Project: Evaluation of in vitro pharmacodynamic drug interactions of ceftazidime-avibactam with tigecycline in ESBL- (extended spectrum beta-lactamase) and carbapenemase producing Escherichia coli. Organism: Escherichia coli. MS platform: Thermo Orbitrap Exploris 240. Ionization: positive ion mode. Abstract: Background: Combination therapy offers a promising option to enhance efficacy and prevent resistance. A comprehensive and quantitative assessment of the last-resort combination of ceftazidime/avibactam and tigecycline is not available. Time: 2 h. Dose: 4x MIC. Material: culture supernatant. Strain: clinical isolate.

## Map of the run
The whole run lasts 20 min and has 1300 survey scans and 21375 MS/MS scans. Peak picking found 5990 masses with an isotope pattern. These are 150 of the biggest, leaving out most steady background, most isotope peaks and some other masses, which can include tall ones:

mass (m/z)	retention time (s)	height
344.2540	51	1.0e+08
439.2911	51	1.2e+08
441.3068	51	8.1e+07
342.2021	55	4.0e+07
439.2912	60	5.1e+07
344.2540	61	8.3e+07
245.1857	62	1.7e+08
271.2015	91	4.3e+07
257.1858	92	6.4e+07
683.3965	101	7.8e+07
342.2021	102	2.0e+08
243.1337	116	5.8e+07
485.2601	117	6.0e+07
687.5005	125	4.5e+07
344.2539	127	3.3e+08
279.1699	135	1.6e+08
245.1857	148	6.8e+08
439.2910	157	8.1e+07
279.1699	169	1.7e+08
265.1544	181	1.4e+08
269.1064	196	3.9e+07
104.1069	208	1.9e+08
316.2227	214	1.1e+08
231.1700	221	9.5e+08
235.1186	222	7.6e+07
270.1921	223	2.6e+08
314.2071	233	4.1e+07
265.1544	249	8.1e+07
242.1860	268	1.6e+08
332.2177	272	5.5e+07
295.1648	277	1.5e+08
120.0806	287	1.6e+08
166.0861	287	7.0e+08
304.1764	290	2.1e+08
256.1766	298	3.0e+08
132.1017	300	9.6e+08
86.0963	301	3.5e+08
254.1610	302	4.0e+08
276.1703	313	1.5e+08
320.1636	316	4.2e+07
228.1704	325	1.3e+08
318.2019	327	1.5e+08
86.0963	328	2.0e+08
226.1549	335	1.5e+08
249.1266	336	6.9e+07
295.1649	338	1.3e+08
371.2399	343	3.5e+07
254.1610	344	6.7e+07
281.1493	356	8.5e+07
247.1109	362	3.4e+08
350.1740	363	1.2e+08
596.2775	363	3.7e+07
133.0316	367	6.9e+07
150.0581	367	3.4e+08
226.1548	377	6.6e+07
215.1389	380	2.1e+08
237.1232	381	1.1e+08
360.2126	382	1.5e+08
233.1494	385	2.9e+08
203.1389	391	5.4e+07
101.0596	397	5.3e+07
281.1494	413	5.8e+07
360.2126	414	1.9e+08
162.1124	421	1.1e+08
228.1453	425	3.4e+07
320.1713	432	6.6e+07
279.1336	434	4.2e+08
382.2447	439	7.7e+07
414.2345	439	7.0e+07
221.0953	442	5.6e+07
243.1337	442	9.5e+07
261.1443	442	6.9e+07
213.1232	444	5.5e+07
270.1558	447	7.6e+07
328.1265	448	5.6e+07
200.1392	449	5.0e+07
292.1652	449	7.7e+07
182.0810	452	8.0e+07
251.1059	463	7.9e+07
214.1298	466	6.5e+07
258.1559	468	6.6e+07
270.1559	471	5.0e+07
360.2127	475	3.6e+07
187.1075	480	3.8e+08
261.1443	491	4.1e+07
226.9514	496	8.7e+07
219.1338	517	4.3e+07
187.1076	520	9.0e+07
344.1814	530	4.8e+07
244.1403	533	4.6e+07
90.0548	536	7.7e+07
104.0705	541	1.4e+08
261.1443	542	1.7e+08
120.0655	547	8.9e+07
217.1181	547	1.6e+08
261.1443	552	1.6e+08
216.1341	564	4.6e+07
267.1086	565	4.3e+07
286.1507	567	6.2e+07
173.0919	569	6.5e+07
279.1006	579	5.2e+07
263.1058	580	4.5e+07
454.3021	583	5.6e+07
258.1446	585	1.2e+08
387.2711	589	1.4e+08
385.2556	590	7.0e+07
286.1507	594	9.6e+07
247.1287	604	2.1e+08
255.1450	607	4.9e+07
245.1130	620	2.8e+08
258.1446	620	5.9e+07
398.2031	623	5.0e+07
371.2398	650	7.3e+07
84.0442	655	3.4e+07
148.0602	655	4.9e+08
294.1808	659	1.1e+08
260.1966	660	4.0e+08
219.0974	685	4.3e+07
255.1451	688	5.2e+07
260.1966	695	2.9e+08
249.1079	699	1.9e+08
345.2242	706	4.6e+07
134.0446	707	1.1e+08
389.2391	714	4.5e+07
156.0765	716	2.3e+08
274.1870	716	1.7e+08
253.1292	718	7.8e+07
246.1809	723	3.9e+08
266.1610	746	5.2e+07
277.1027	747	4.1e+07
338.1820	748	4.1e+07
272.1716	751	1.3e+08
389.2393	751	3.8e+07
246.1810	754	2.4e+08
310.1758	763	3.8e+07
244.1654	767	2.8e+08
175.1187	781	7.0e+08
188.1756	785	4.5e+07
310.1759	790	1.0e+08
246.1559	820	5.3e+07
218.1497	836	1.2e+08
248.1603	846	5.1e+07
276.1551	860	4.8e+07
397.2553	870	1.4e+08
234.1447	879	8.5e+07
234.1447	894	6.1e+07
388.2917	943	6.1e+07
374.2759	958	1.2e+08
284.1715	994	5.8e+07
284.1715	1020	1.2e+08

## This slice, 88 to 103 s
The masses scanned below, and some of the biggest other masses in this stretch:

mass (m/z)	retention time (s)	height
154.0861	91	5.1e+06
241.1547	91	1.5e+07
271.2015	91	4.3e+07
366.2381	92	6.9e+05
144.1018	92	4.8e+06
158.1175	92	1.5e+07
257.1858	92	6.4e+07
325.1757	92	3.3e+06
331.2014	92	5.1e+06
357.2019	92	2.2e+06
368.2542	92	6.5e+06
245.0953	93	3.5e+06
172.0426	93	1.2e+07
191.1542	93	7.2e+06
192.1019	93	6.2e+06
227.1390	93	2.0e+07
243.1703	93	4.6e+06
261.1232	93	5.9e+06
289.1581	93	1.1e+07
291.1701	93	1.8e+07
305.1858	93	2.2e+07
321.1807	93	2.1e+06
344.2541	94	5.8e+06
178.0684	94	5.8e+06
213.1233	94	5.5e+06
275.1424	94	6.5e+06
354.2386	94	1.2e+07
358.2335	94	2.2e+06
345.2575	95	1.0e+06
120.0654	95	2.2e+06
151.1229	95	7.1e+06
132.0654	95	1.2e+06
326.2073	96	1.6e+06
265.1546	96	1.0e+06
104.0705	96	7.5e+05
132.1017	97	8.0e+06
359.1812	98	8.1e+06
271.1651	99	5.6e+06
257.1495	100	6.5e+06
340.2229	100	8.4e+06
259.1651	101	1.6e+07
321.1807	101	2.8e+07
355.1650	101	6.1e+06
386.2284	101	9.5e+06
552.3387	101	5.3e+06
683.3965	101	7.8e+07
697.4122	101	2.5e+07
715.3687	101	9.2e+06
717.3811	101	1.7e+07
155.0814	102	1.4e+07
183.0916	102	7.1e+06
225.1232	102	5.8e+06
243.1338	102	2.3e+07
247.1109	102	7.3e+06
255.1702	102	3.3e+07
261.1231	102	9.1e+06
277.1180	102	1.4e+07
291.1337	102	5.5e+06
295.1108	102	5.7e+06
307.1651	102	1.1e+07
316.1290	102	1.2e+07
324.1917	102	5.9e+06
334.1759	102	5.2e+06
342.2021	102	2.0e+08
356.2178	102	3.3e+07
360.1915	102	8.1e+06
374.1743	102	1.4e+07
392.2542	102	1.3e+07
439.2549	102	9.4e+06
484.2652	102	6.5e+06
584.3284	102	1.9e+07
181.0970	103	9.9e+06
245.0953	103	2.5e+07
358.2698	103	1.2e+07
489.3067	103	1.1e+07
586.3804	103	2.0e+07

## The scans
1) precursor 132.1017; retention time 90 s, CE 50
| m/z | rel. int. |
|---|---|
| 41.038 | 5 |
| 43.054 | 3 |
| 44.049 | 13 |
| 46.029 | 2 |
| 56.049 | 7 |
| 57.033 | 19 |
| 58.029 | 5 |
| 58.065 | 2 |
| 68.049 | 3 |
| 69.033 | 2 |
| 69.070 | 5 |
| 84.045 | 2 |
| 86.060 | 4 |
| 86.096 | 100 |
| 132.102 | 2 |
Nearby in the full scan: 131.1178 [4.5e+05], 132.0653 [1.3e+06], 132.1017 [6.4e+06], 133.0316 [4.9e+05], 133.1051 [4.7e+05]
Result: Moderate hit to Leucine, C(N)(CC(C)C)C(=O)O; C6H13NO2 as [M+H]+. The formula is firmer than the structure. Ambiguous: Norleucine (CCCCC(N)C(=O)O) fits too.
Assigned peaks:
- 41.038 = C3H5+
- 43.054 = C3H7+
- 44.049 = C2H6N+
- 69.070 = C5H9+
- 86.096 = C5H12N+
- 132.102 = precursor

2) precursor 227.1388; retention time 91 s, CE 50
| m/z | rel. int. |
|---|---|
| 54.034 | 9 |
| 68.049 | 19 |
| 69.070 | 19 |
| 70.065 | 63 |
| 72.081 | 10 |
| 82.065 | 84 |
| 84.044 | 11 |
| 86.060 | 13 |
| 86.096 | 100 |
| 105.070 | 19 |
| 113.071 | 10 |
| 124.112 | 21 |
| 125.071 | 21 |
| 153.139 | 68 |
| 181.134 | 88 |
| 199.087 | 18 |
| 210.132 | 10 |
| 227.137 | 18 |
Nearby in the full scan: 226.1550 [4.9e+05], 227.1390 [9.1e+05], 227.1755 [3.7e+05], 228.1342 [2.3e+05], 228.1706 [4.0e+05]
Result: Likely formula C11H18N2O3 ([M+H]+, ion C11H19N2O3+). (p = 0.94). Class: Carboxylic acids and derivatives.
Assigned peaks:
- 54.034 = C3H4N+
- 68.049 = C4H6N+
- 69.070 = C5H9+
- 70.065 = C4H8N+
- 72.081 = C4H10N+
- 82.065 = C5H8N+
- 84.044 = C4H6NO+
- 86.060 = C4H8NO+
- 86.096 = C5H12N+
- 105.070 = C8H9+
- 113.071 = C5H9N2O+
- 124.112 = C8H14N+
- 125.071 = C6H9N2O+
- 153.139 = C9H17N2+
- 181.134 = C10H17N2O+
- 227.137 = precursor
Candidates for C11H18N2O3 [M+H]+, with the chance of each:
- 0.17 CC(C)C(NC(=O)C1=NCCCC1)C(=O)O (in silico)
- 0.83 something else

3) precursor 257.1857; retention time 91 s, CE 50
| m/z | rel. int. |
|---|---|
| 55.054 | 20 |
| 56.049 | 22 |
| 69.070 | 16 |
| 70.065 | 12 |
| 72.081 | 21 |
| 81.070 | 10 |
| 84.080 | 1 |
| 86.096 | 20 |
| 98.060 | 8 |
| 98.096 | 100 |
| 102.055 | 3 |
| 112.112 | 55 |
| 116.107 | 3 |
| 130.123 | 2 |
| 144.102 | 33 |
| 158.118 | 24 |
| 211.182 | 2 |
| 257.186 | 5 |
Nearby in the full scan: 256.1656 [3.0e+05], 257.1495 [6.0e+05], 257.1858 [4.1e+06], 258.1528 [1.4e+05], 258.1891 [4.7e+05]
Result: Likely formula C13H24N2O3 ([M+H]+, ion C13H25N2O3+). (p = 0.72).
Assigned peaks:
- 55.054 = C4H7+
- 56.049 = C3H6N+
- 69.070 = C5H9+
- 70.065 = C4H8N+
- 72.081 = C4H10N+
- 81.070 = C6H9+
- 86.096 = C5H12N+
- 98.060 = C5H8NO+
- 98.096 = C6H12N+
- 112.112 = C7H14N+
- 144.102 = C7H14NO2+
- 158.118 = C8H16NO2+
- 257.186 = precursor

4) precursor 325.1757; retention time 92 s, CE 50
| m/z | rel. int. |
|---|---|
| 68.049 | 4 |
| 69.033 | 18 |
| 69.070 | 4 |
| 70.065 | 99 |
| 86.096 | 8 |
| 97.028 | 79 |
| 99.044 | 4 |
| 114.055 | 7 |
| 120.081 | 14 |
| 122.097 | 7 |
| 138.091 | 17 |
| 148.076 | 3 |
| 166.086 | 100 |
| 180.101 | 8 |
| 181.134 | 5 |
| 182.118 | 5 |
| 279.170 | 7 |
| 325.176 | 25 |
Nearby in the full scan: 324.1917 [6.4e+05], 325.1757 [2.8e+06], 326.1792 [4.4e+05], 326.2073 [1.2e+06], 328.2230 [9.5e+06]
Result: Likely formula C16H24N2O5 ([M+H]+, ion C16H25N2O5+). (p = 0.77).
Assigned peaks:
- 68.049 = C4H6N+
- 69.033 = C4H5O+
- 69.070 = C5H9+
- 70.065 = C4H8N+
- 86.096 = C5H12N+
- 97.028 = C5H5O2+
- 114.055 = C5H8NO2+
- 120.081 = C8H10N+
- 122.097 = C8H12N+
- 138.091 = C8H12NO+
- 166.086 = C9H12NO2+
- 180.101 = C10H14NO2+
- 181.134 = C10H17N2O+
- 182.118 = C10H16NO2+
- 279.170 = C15H23N2O3+
- 325.176 = precursor

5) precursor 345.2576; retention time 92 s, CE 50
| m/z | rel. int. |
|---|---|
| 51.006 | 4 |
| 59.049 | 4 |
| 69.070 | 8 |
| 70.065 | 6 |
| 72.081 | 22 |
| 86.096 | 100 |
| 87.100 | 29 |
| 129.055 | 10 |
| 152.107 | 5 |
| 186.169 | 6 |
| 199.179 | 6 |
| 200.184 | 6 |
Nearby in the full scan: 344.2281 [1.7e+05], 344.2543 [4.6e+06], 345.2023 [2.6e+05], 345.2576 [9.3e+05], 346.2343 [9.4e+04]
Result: [M+H]+ of C17H33N3O4; a weak lead is Leu-Ile-Val, CCC(C)C(NC(=O)C(N)CC(C)C)C(=O)NC(C(=O)O)C(C)C or something close to it. The selected precursor is its M+1 isotope peak. (p = 0.51)

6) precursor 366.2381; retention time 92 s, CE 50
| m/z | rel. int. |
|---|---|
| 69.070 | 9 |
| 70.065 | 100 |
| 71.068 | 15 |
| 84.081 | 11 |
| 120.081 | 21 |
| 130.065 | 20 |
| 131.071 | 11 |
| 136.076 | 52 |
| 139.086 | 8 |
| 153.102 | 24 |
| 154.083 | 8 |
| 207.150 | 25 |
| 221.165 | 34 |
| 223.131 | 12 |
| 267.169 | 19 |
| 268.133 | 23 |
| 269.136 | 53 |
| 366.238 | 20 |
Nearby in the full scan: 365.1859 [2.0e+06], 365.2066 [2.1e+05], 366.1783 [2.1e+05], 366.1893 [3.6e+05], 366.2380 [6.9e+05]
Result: Composition C19H32N3O4+; not identified further. This ion alone may not settle the call. (p = 0.91).
Assigned peaks:
- 69.070 = C5H9+
- 70.065 = C4H8N+
- 84.081 = C5H10N+
- 120.081 = C8H10N+
- 130.065 = C9H8N+
- 131.071 = C6H11O3+
- 136.076 = C8H10NO+
- 139.086 = C7H11N2O+
- 153.102 = C8H13N2O+
- 207.150 = C12H19N2O+
- 221.165 = C13H21N2O+
- 223.131 = C11H17N3O2+•
- 269.136 = C12H19N3O4+•
- 366.238 = precursor

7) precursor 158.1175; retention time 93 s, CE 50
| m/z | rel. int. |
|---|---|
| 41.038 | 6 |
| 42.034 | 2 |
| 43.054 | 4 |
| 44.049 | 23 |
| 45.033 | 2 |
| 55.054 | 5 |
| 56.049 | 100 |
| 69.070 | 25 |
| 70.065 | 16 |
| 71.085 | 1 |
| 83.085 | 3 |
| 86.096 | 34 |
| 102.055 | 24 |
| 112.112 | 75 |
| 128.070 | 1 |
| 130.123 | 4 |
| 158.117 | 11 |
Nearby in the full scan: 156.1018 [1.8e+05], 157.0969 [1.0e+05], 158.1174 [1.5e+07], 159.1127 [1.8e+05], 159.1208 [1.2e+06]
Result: Appears at about the same time as scan 3, which has this ion among its fragments, so it may be a piece broken off in the ion source. Without that clue: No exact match. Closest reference: 2-methyl-2-(piperidin-1-yl)propanoic acid, CC(C)(C(=O)O)N1CCCCC1 ([M+H]+ 172.1332), shifted by -14.0157 (-CH2). So [M+H]+ of C8H15NO2. Likely change: one CH2 fewer (demethylated form or lower homolog). Treat the relationship as a lead only.
Assigned peaks:
- 41.038 = C3H5+
- 42.034 = C2H4N+
- 44.049 = C2H6N+
- 45.033 = C2H5O+
- 55.054 = C4H7+
- 56.049 = C3H6N+
- 69.070 = C5H9+
- 70.065 = C4H8N+
- 86.096 = C5H12N+
- 112.112 = C7H14N+
- 158.117 = precursor

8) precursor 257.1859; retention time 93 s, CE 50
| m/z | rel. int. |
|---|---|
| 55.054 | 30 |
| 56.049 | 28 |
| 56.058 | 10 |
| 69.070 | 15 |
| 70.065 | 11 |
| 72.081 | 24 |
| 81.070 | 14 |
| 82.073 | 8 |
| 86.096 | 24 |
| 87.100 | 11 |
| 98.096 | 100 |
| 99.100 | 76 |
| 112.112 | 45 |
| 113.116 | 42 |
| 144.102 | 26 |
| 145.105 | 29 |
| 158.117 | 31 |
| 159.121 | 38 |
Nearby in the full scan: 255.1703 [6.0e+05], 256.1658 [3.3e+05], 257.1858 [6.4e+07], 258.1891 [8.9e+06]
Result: Likely formula C13H24N2O3 ([M+H]+, ion C13H25N2O3+). (p = 0.77).
Assigned peaks:
- 55.054 = C4H7+
- 56.049 = C3H6N+
- 69.070 = C5H9+
- 70.065 = C4H8N+
- 72.081 = C4H10N+
- 81.070 = C6H9+
- 86.096 = C5H12N+
- 98.096 = C6H12N+
- 112.112 = C7H14N+
- 144.102 = C7H14NO2+
- 158.117 = C8H16NO2+

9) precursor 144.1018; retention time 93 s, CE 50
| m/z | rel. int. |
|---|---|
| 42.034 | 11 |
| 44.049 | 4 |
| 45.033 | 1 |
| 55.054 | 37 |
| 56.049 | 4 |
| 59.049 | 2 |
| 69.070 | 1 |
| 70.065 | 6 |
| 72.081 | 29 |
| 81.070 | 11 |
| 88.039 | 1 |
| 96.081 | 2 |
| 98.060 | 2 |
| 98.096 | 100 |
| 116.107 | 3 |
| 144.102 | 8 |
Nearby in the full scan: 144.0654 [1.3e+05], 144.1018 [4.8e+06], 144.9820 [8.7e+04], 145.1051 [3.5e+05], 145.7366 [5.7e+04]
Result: Comes out with scan 3, which has this ion among its fragments, so it may be a piece broken off in the ion source. From this scan alone: Composition C7H14NO2+; not identified further. (p = 1.00).
Assigned peaks:
- 42.034 = C2H4N+
- 55.054 = C4H7+
- 70.065 = C4H8N+
- 72.081 = C4H10N+
- 81.070 = C6H9+
- 98.096 = C6H12N+
- 144.102 = precursor

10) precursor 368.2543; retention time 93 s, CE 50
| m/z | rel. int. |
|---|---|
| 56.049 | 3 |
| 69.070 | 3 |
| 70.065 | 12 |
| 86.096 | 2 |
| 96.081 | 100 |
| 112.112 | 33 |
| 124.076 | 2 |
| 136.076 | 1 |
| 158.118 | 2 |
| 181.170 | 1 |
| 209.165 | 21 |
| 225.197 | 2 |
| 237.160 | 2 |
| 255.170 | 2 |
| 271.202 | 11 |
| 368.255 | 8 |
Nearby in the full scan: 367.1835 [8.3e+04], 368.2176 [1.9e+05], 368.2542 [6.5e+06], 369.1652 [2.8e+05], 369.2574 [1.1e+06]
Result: Likely formula C19H33N3O4 ([M+H]+, ion C19H34N3O4+). (p = 0.92). Class: Carboxylic acids and derivatives.
Assigned peaks:
- 70.065 = C4H8N+
- 96.081 = C6H10N+
- 112.112 = C7H14N+
- 209.165 = C12H21N2O+
- 271.202 = C14H27N2O3+
- 368.255 = precursor

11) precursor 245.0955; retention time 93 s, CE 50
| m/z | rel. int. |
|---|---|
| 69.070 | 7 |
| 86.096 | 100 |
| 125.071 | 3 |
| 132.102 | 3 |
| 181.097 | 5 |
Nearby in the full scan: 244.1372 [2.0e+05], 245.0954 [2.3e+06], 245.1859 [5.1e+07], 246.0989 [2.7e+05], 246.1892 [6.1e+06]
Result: Likely formula C10H16N2O3S ([M+H]+, ion C10H17N2O3S+). (p = 0.76) Class: Carboxylic acids and derivatives. The spectrum may be mixed.
Assigned peaks:
- 69.070 = C5H9+
- 86.096 = C5H12N+
- 181.097 = C9H13N2O2+
Candidates for C10H16N2O3S [M+H]+, with the chance of each:
- 0.15 Cyclo(L-Pro-OMet), C[S+]([O-])CCC1NC(=O)C2CCCN2C1=O
- 0.85 something else

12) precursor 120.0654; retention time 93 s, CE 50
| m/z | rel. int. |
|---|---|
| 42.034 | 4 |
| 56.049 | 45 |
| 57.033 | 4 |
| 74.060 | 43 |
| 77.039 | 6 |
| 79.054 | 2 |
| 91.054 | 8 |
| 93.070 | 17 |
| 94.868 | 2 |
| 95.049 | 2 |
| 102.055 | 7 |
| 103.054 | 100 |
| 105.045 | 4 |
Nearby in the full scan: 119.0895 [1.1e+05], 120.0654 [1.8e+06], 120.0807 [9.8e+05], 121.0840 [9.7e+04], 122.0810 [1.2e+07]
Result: Composition C4H10NO3+; not identified further.

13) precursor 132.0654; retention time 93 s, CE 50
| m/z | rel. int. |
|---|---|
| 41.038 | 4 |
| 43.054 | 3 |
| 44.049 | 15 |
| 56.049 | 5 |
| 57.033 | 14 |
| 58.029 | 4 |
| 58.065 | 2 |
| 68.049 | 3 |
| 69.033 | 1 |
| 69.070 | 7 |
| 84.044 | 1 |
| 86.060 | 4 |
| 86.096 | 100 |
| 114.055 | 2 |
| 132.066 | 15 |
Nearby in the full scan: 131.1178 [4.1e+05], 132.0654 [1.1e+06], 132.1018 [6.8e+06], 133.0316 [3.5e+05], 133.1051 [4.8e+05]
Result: Composition C5H10NO3+; not identified further. Some main peaks are unassigned, so the spectrum may be mixed. The spectrum may be mixed.

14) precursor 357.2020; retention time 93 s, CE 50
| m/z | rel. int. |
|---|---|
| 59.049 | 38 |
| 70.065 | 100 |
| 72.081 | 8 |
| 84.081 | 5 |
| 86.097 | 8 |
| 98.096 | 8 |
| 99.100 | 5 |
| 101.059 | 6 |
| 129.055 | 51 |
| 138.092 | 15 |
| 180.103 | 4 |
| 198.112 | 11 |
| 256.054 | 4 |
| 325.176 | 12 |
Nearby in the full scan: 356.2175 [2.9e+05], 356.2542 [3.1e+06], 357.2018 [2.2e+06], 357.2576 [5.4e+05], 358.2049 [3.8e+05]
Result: Likely formula C17H28N2O6 ([M+H]+, ion C17H29N2O6+). (p = 0.96).
Assigned peaks:
- 59.049 = C3H7O+
- 70.065 = C4H8N+
- 72.081 = C4H10N+
- 84.081 = C5H10N+
- 86.097 = C5H12N+
- 98.096 = C6H12N+
- 101.059 = C5H9O2+
- 129.055 = C6H9O3+
- 138.092 = C8H12NO+
- 198.112 = C10H16NO3+
- 325.176 = C16H25N2O5+

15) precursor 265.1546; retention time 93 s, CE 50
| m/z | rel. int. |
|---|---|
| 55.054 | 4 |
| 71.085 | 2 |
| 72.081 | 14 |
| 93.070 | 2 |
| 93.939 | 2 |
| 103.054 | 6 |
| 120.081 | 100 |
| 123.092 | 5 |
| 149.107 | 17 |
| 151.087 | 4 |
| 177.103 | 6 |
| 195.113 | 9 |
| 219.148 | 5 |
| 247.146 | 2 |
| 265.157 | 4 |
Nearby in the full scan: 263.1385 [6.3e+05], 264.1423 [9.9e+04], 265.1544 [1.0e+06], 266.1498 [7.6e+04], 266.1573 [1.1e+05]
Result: Composition C14H21N2O3+; not identified further. (p = 1.00).
Assigned peaks:
- 55.054 = C4H7+
- 72.081 = C4H10N+
- 103.054 = C8H7+
- 120.081 = C8H10N+
- 123.092 = C7H11N2+
- 149.107 = C9H13N2+
- 177.103 = C10H13N2O+
- 195.113 = C10H15N2O2+
- 219.148 = C13H19N2O+
- 265.157 = precursor

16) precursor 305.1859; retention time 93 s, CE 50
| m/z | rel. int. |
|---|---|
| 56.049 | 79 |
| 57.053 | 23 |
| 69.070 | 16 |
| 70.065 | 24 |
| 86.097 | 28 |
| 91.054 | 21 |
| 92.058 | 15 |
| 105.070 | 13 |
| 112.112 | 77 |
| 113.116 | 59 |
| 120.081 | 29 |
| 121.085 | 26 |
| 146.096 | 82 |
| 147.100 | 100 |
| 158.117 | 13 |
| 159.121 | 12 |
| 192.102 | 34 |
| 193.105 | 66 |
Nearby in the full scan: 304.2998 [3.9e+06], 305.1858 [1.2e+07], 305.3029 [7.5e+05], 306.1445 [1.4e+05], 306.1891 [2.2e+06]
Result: Ion formula probably C17H25N2O3+. (p = 0.84). Class: Carboxylic acids and derivatives.
Assigned peaks:
- 56.049 = C3H6N+
- 69.070 = C5H9+
- 70.065 = C4H8N+
- 86.097 = C5H12N+
- 91.054 = C7H7+
- 105.070 = C8H9+
- 112.112 = C7H14N+
- 120.081 = C8H10N+
- 146.096 = C10H12N+
- 158.117 = C8H16NO2+
- 192.102 = C11H14NO2+
Candidates for C17H24N2O3 [M+H]+, with the chance of each:
- 0.13 Ethylaminobenzylmethylcarbonyl group, CCCCC(C(=O)O)N1CCNC(Cc2ccccc2)C1=O
- 0.87 something else

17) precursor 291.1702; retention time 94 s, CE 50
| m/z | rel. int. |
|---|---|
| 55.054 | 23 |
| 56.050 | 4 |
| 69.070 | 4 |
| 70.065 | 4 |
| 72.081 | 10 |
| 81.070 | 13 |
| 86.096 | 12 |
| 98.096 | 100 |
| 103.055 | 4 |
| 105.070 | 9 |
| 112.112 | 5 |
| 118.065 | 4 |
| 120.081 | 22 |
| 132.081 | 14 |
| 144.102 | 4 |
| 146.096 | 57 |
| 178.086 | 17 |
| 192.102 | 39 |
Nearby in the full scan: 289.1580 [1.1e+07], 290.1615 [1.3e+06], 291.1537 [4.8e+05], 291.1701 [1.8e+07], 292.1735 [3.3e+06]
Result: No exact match. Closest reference: Valylphenylalanine, CC(C)C(N)C(=O)NC(Cc1ccccc1)C(=O)O ([M+H]+ 265.1547), shifted by +26.0157 (+C2H2). Formula C16H22N2O3, [M+H]+. The scaffold is a hypothesis.
Assigned peaks:
- 55.054 = C4H7+
- 72.081 = C4H10N+
- 81.070 = C6H9+
- 98.096 = C6H12N+
- 103.055 = C8H7+
- 105.070 = C8H9+
- 120.081 = C8H10N+
- 146.096 = C10H12N+
- 192.102 = C11H14NO2+

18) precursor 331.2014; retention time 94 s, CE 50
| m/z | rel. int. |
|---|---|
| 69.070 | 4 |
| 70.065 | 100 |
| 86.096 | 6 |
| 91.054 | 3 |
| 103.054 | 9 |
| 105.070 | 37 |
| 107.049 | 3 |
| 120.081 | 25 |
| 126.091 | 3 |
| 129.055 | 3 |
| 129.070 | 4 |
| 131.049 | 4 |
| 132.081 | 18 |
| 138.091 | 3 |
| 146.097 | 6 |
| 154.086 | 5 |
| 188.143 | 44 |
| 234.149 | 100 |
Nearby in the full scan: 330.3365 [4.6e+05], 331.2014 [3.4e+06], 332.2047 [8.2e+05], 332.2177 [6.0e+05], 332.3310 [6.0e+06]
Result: Composition C19H27N2O3+; not identified further. (p = 0.94). Class: Carboxylic acids and derivatives.
Assigned peaks:
- 70.065 = C4H8N+
- 86.096 = C5H12N+
- 103.054 = C8H7+
- 105.070 = C8H9+
- 120.081 = C8H10N+
- 129.070 = C10H9+
- 131.049 = C9H7O+
- 132.081 = C9H10N+
- 146.097 = C10H12N+
- 154.086 = C8H12NO2+
- 188.143 = C13H18N+
- 234.149 = C14H20NO2+

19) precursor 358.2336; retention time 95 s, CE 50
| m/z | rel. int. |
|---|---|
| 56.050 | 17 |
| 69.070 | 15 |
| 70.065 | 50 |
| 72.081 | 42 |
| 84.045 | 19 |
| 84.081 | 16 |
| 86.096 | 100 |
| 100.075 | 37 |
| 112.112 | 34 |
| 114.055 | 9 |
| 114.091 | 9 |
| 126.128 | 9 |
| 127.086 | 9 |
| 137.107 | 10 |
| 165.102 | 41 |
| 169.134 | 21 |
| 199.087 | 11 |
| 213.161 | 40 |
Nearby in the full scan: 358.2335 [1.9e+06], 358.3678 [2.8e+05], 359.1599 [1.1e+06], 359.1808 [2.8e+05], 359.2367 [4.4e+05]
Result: Likely formula C17H31N3O5 ([M+H]+, ion C17H32N3O5+). (p = 0.75).
Assigned peaks:
- 56.050 = C3H6N+
- 69.070 = C5H9+
- 70.065 = C4H8N+
- 72.081 = C4H10N+
- 84.045 = C4H6NO+
- 84.081 = C5H10N+
- 86.096 = C5H12N+
- 100.075 = C5H10NO+
- 112.112 = C7H14N+
- 114.055 = C5H8NO2+
- 114.091 = C6H12NO+
- 126.128 = C8H16N+
- 127.086 = C6H11N2O+
- 137.107 = C8H13N2+
- 165.102 = C9H13N2O+
- 169.134 = C9H17N2O+

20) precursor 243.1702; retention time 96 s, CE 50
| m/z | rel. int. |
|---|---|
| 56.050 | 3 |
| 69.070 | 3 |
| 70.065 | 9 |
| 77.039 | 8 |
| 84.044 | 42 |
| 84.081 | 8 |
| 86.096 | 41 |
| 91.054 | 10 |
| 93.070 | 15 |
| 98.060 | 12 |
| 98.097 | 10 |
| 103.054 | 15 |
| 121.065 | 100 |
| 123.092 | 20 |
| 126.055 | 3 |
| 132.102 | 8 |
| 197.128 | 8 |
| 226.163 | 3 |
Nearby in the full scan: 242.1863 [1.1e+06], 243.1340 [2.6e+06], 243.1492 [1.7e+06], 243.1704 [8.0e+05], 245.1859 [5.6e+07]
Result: Ion formula probably C12H23N2O3+. (p = 0.53) The spectrum may be mixed.
Assigned peaks:
- 70.065 = C4H8N+
- 77.039 = C6H5+
- 84.044 = C4H6NO+
- 84.081 = C5H10N+
- 86.096 = C5H12N+
- 91.054 = C7H7+
- 93.070 = C7H9+
- 98.060 = C5H8NO+
- 98.097 = C6H12N+
- 103.054 = C8H7+
- 121.065 = C8H9O+
- 123.092 = C7H11N2+
- 132.102 = C6H14NO2+
- 197.128 = C10H17N2O2+

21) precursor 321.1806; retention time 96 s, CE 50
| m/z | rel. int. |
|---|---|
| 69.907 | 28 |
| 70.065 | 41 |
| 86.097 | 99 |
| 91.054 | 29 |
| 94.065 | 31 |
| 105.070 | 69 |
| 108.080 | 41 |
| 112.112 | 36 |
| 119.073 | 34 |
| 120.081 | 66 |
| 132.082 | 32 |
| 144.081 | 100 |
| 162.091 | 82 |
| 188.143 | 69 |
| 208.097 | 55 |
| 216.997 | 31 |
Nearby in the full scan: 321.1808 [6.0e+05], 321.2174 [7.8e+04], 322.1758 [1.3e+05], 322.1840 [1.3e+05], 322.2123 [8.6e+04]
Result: Likely formula C17H24N2O4 ([M+H]+, ion C17H25N2O4+). (p = 0.74). Class: Carboxylic acids and derivatives.
Assigned peaks:
- 70.065 = C4H8N+
- 86.097 = C5H12N+
- 91.054 = C7H7+
- 94.065 = C6H8N+
- 105.070 = C8H9+
- 108.080 = C7H10N+
- 112.112 = C7H14N+
- 119.073 = C8H9N+•
- 120.081 = C8H10N+
- 132.082 = C9H10N+
- 144.081 = C10H10N+
- 162.091 = C10H12NO+
- 188.143 = C13H18N+
- 208.097 = C11H14NO3+

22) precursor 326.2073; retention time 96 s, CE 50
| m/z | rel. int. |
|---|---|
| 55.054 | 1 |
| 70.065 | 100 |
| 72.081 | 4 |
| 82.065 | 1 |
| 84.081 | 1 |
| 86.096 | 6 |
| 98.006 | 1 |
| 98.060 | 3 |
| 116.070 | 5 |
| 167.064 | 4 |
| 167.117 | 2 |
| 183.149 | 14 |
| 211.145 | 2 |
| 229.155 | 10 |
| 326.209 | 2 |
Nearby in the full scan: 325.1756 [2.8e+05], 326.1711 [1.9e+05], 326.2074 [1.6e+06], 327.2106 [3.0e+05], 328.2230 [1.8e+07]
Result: Likely formula C16H27N3O4 ([M+H]+, ion C16H28N3O4+). (p = 0.99).
Assigned peaks:
- 70.065 = C4H8N+
- 86.096 = C5H12N+
- 116.070 = C5H10NO2+
- 183.149 = C10H19N2O+
- 229.155 = C11H21N2O3+
- 326.209 = precursor
Candidates for C16H27N3O4 [M+H]+, with the chance of each:
- 0.16 Pro-Ile-Pro, CCC(C)C(NC(=O)C1CCCN1)C(=O)N1CCCC1C(=O)O
- 0.08 Ile-Pro-Pro, CCC(C)C(N)C(=O)N1CCCC1C(=O)N1CCCC1C(=O)O
- 0.07 Pro-Leu-Pro, CC(C)CC(NC(=O)C1CCCN1)C(=O)N1CCCC1C(=O)O
- 0.69 something else

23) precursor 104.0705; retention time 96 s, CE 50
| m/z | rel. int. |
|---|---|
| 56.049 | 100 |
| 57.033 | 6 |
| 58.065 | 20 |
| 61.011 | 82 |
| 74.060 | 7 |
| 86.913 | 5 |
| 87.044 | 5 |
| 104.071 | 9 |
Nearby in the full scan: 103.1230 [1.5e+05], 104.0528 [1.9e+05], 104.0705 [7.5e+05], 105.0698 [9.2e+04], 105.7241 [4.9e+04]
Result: Likely formula C4H9NO2 ([M+H]+, ion C4H10NO2+). (p = 0.86).
Assigned peaks:
- 56.049 = C3H6N+
- 57.033 = C3H5O+
- 58.065 = C3H8N+
- 74.060 = C3H8NO+
- 87.044 = C4H7O2+
- 104.071 = precursor
Candidates for C4H9NO2 [M+H]+, with the chance of each:
- 0.11 (3-aminooxetan-3-yl)methanol, NC1(CO)COC1
- 0.89 something else

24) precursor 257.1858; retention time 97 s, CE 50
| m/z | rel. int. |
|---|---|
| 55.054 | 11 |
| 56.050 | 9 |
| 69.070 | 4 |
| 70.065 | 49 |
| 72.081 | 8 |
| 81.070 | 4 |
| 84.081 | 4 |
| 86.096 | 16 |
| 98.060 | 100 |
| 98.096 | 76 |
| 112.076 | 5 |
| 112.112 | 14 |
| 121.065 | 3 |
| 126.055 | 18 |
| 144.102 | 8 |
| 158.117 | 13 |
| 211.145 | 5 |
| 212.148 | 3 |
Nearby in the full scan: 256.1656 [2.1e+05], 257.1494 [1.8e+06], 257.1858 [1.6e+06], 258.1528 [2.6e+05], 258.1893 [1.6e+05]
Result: Likely formula C13H24N2O3 ([M+H]+, ion C13H25N2O3+). (p = 0.72) Class: Carboxylic acids and derivatives. The spectrum may be mixed.
Assigned peaks:
- 55.054 = C4H7+
- 56.050 = C3H6N+
- 69.070 = C5H9+
- 70.065 = C4H8N+
- 72.081 = C4H10N+
- 81.070 = C6H9+
- 86.096 = C5H12N+
- 98.060 = C5H8NO+
- 98.096 = C6H12N+
- 112.076 = C6H10NO+
- 112.112 = C7H14N+
- 126.055 = C6H8NO2+
- 144.102 = C7H14NO2+
- 158.117 = C8H16NO2+
- 211.145 = C11H19N2O2+

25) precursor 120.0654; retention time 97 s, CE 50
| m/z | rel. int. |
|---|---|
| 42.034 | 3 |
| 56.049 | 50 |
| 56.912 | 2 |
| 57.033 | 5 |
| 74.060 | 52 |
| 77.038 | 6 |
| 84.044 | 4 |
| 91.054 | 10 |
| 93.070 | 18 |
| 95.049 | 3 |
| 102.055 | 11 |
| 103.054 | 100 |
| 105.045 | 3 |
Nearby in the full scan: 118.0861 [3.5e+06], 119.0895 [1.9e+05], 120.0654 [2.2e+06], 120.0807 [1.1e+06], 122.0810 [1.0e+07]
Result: Composition C4H10NO3+; not identified further.

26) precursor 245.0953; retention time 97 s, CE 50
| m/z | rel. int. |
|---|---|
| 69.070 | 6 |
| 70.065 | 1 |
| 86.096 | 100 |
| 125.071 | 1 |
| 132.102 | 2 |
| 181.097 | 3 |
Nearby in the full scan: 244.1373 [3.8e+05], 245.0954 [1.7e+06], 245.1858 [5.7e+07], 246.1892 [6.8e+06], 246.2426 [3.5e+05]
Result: Likely formula C10H16N2O3S ([M+H]+, ion C10H17N2O3S+). (p = 0.76) The spectrum may be mixed.
Assigned peaks:
- 69.070 = C5H9+
- 86.096 = C5H12N+
Candidates for C10H16N2O3S [M+H]+, with the chance of each:
- 0.15 Cyclo(L-Pro-OMet), C[S+]([O-])CCC1NC(=O)C2CCCN2C1=O
- 0.85 something else

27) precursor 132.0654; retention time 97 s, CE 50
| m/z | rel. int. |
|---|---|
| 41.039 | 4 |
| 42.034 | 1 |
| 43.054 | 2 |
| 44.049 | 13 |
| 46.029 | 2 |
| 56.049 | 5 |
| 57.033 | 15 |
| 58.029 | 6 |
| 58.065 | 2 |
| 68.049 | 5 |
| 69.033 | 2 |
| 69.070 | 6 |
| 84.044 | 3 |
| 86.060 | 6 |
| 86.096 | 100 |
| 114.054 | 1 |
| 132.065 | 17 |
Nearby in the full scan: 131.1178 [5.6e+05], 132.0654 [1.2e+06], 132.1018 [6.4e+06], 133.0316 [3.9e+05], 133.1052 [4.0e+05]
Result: Composition C5H10NO3+; not identified further. Some main peaks are unassigned, so the spectrum may be mixed. The spectrum may be mixed.

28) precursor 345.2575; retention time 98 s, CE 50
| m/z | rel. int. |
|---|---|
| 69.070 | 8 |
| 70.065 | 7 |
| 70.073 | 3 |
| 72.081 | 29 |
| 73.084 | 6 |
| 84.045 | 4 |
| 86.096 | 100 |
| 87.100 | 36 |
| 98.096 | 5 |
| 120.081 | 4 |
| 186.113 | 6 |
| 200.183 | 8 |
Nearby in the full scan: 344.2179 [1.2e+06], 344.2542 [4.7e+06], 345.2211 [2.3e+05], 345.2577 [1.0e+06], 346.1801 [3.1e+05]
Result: [M+H]+ of C17H33N3O4; a weak lead is Leu-Ile-Val, CCC(C)C(NC(=O)C(N)CC(C)C)C(=O)NC(C(=O)O)C(C)C or something close to it. The selected precursor is its M+1 isotope peak. (p = 0.51)

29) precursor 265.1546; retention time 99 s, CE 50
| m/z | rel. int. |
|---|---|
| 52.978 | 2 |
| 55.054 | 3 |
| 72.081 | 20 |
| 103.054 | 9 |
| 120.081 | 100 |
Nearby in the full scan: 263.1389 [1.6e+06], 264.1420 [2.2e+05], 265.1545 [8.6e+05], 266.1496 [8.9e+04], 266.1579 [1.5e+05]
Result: Likely Phenylalanylvaline, CC(C)C(NC(=O)C(N)Cc1ccccc1)C(=O)O or a close isomer (C14H20N2O3, [M+H]+). (p = 0.79).
Assigned peaks:
- 72.081 = C4H10N+
- 103.054 = C8H7+
- 120.081 = C8H10N+

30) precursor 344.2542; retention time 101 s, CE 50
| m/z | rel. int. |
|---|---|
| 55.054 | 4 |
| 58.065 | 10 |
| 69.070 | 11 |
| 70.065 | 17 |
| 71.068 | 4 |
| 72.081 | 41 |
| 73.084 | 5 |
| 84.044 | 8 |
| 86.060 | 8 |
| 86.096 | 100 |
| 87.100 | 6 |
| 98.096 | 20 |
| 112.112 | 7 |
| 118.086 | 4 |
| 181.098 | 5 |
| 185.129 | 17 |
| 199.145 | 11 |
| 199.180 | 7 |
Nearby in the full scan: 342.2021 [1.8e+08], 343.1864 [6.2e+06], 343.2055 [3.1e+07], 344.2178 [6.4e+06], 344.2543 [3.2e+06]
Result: [M+H]+ of C17H33N3O4; a weak lead is Leu-Ile-Val, CCC(C)C(NC(=O)C(N)CC(C)C)C(=O)NC(C(=O)O)C(C)C or something close to it. (p = 0.51) The spectrum may be mixed.
Assigned peaks:
- 55.054 = C4H7+
- 58.065 = C3H8N+
- 69.070 = C5H9+
- 70.065 = C4H8N+
- 72.081 = C4H10N+
- 84.044 = C4H6NO+
- 86.060 = C4H8NO+
- 86.096 = C5H12N+
- 98.096 = C6H12N+
- 112.112 = C7H14N+
- 181.098 = C9H13N2O2+
- 185.129 = C9H17N2O2+
- 199.180 = C11H23N2O+

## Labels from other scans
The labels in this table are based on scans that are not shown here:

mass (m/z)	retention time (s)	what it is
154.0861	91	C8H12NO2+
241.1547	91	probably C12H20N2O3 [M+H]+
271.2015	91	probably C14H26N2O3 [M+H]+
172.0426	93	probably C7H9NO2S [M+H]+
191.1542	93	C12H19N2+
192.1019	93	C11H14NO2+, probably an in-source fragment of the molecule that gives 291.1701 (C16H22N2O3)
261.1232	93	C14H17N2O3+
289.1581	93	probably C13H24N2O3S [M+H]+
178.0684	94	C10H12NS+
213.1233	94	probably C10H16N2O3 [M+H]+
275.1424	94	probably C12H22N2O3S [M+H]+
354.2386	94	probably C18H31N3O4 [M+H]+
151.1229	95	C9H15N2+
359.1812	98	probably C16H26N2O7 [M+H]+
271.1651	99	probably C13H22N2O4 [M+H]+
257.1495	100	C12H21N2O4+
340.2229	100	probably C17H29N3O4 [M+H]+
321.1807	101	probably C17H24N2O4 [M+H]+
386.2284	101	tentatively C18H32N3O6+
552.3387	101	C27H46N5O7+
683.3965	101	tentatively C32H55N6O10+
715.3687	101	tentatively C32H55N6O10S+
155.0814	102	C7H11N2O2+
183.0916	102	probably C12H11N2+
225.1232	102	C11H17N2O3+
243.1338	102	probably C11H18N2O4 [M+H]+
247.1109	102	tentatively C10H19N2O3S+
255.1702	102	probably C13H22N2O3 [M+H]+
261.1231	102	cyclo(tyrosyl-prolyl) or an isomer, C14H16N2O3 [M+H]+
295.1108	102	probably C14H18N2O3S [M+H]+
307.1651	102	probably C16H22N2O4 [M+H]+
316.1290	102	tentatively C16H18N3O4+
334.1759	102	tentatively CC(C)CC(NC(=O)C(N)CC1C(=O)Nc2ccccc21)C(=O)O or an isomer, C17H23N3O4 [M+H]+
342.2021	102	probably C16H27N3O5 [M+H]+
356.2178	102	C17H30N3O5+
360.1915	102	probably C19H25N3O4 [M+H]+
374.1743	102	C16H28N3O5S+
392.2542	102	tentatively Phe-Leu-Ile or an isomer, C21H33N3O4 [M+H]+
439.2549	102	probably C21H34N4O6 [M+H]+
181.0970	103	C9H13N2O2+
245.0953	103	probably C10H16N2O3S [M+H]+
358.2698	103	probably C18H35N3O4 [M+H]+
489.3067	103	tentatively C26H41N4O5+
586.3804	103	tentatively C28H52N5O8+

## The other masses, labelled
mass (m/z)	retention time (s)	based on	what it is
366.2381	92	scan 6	probably C19H32N3O4+
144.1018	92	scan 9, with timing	C7H14NO2+, probably an in-source fragment of the molecule that gives 257.1858 (C13H24N2O3)
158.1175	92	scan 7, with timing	C8H16NO2+, probably an in-source fragment of the molecule that gives 257.1858 (C13H24N2O3)
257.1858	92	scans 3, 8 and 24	probably C13H24N2O3 [M+H]+
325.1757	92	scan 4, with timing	C16H25N2O5+, probably an in-source fragment of the molecule that gives 357.2019 (C17H28N2O6)
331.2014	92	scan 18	C19H27N2O3+
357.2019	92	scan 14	probably C17H28N2O6 [M+H]+
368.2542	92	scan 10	probably C19H33N3O4 [M+H]+
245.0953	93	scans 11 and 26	probably C10H16N2O3S [M+H]+ (the spectrum may be mixed)
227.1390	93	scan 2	probably C11H18N2O3 [M+H]+
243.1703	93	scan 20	tentatively C12H23N2O3+ (the spectrum may be mixed)
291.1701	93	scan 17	probably C16H22N2O3 [M+H]+
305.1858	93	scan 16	tentatively C17H25N2O3+
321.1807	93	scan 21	probably C17H24N2O4 [M+H]+
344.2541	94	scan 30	tentatively Leu-Ile-Val or an isomer, C17H33N3O4 [M+H]+ (the spectrum may be mixed)
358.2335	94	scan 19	probably C17H31N3O5 [M+H]+
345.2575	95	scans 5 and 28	perhaps an isotope peak of C17H34N3O4+
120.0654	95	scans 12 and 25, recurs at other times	probably C4H10NO3+ (perhaps background, or a peak's tail)
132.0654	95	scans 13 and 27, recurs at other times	probably C5H10NO3+ (the spectrum may be mixed) (perhaps background, or a peak's tail)
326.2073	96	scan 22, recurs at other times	probably C16H27N3O4 [M+H]+ (perhaps background, or a peak's tail)
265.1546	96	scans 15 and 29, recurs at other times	likely Phenylalanylvaline or an isomer, C14H20N2O3 [M+H]+ (perhaps background, or a peak's tail)
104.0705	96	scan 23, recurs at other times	probably C4H9NO2 [M+H]+ (perhaps background, or a peak's tail)
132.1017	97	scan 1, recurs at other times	tentatively Leucine or an isomer, C6H13NO2 [M+H]+ (perhaps background, or a peak's tail)
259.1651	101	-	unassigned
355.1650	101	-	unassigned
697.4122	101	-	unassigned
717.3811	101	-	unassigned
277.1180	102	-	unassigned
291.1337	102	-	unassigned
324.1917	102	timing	probably [M+H-H2O]+ of the molecule that gives 342.2021 (C16H27N3O5)
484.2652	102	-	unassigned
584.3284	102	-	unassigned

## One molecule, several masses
- At 92 s, 3 masses probably come from one molecule, C13H24N2O3: 257.1858 [M+H]+, 144.1018 fragment and 158.1175 fragment.
- At 92 s, 2 masses probably come from one molecule, C17H28N2O6: 357.2019 [M+H]+ and 325.1757 fragment.
- At 93 s, 2 masses probably come from one molecule, C16H22N2O3: 291.1701 [M+H]+ and 192.1019 fragment.
- At 102 s, 2 masses probably come from one molecule, C16H27N3O5: 342.2021 [M+H]+ and 324.1917 [M+H-H2O]+.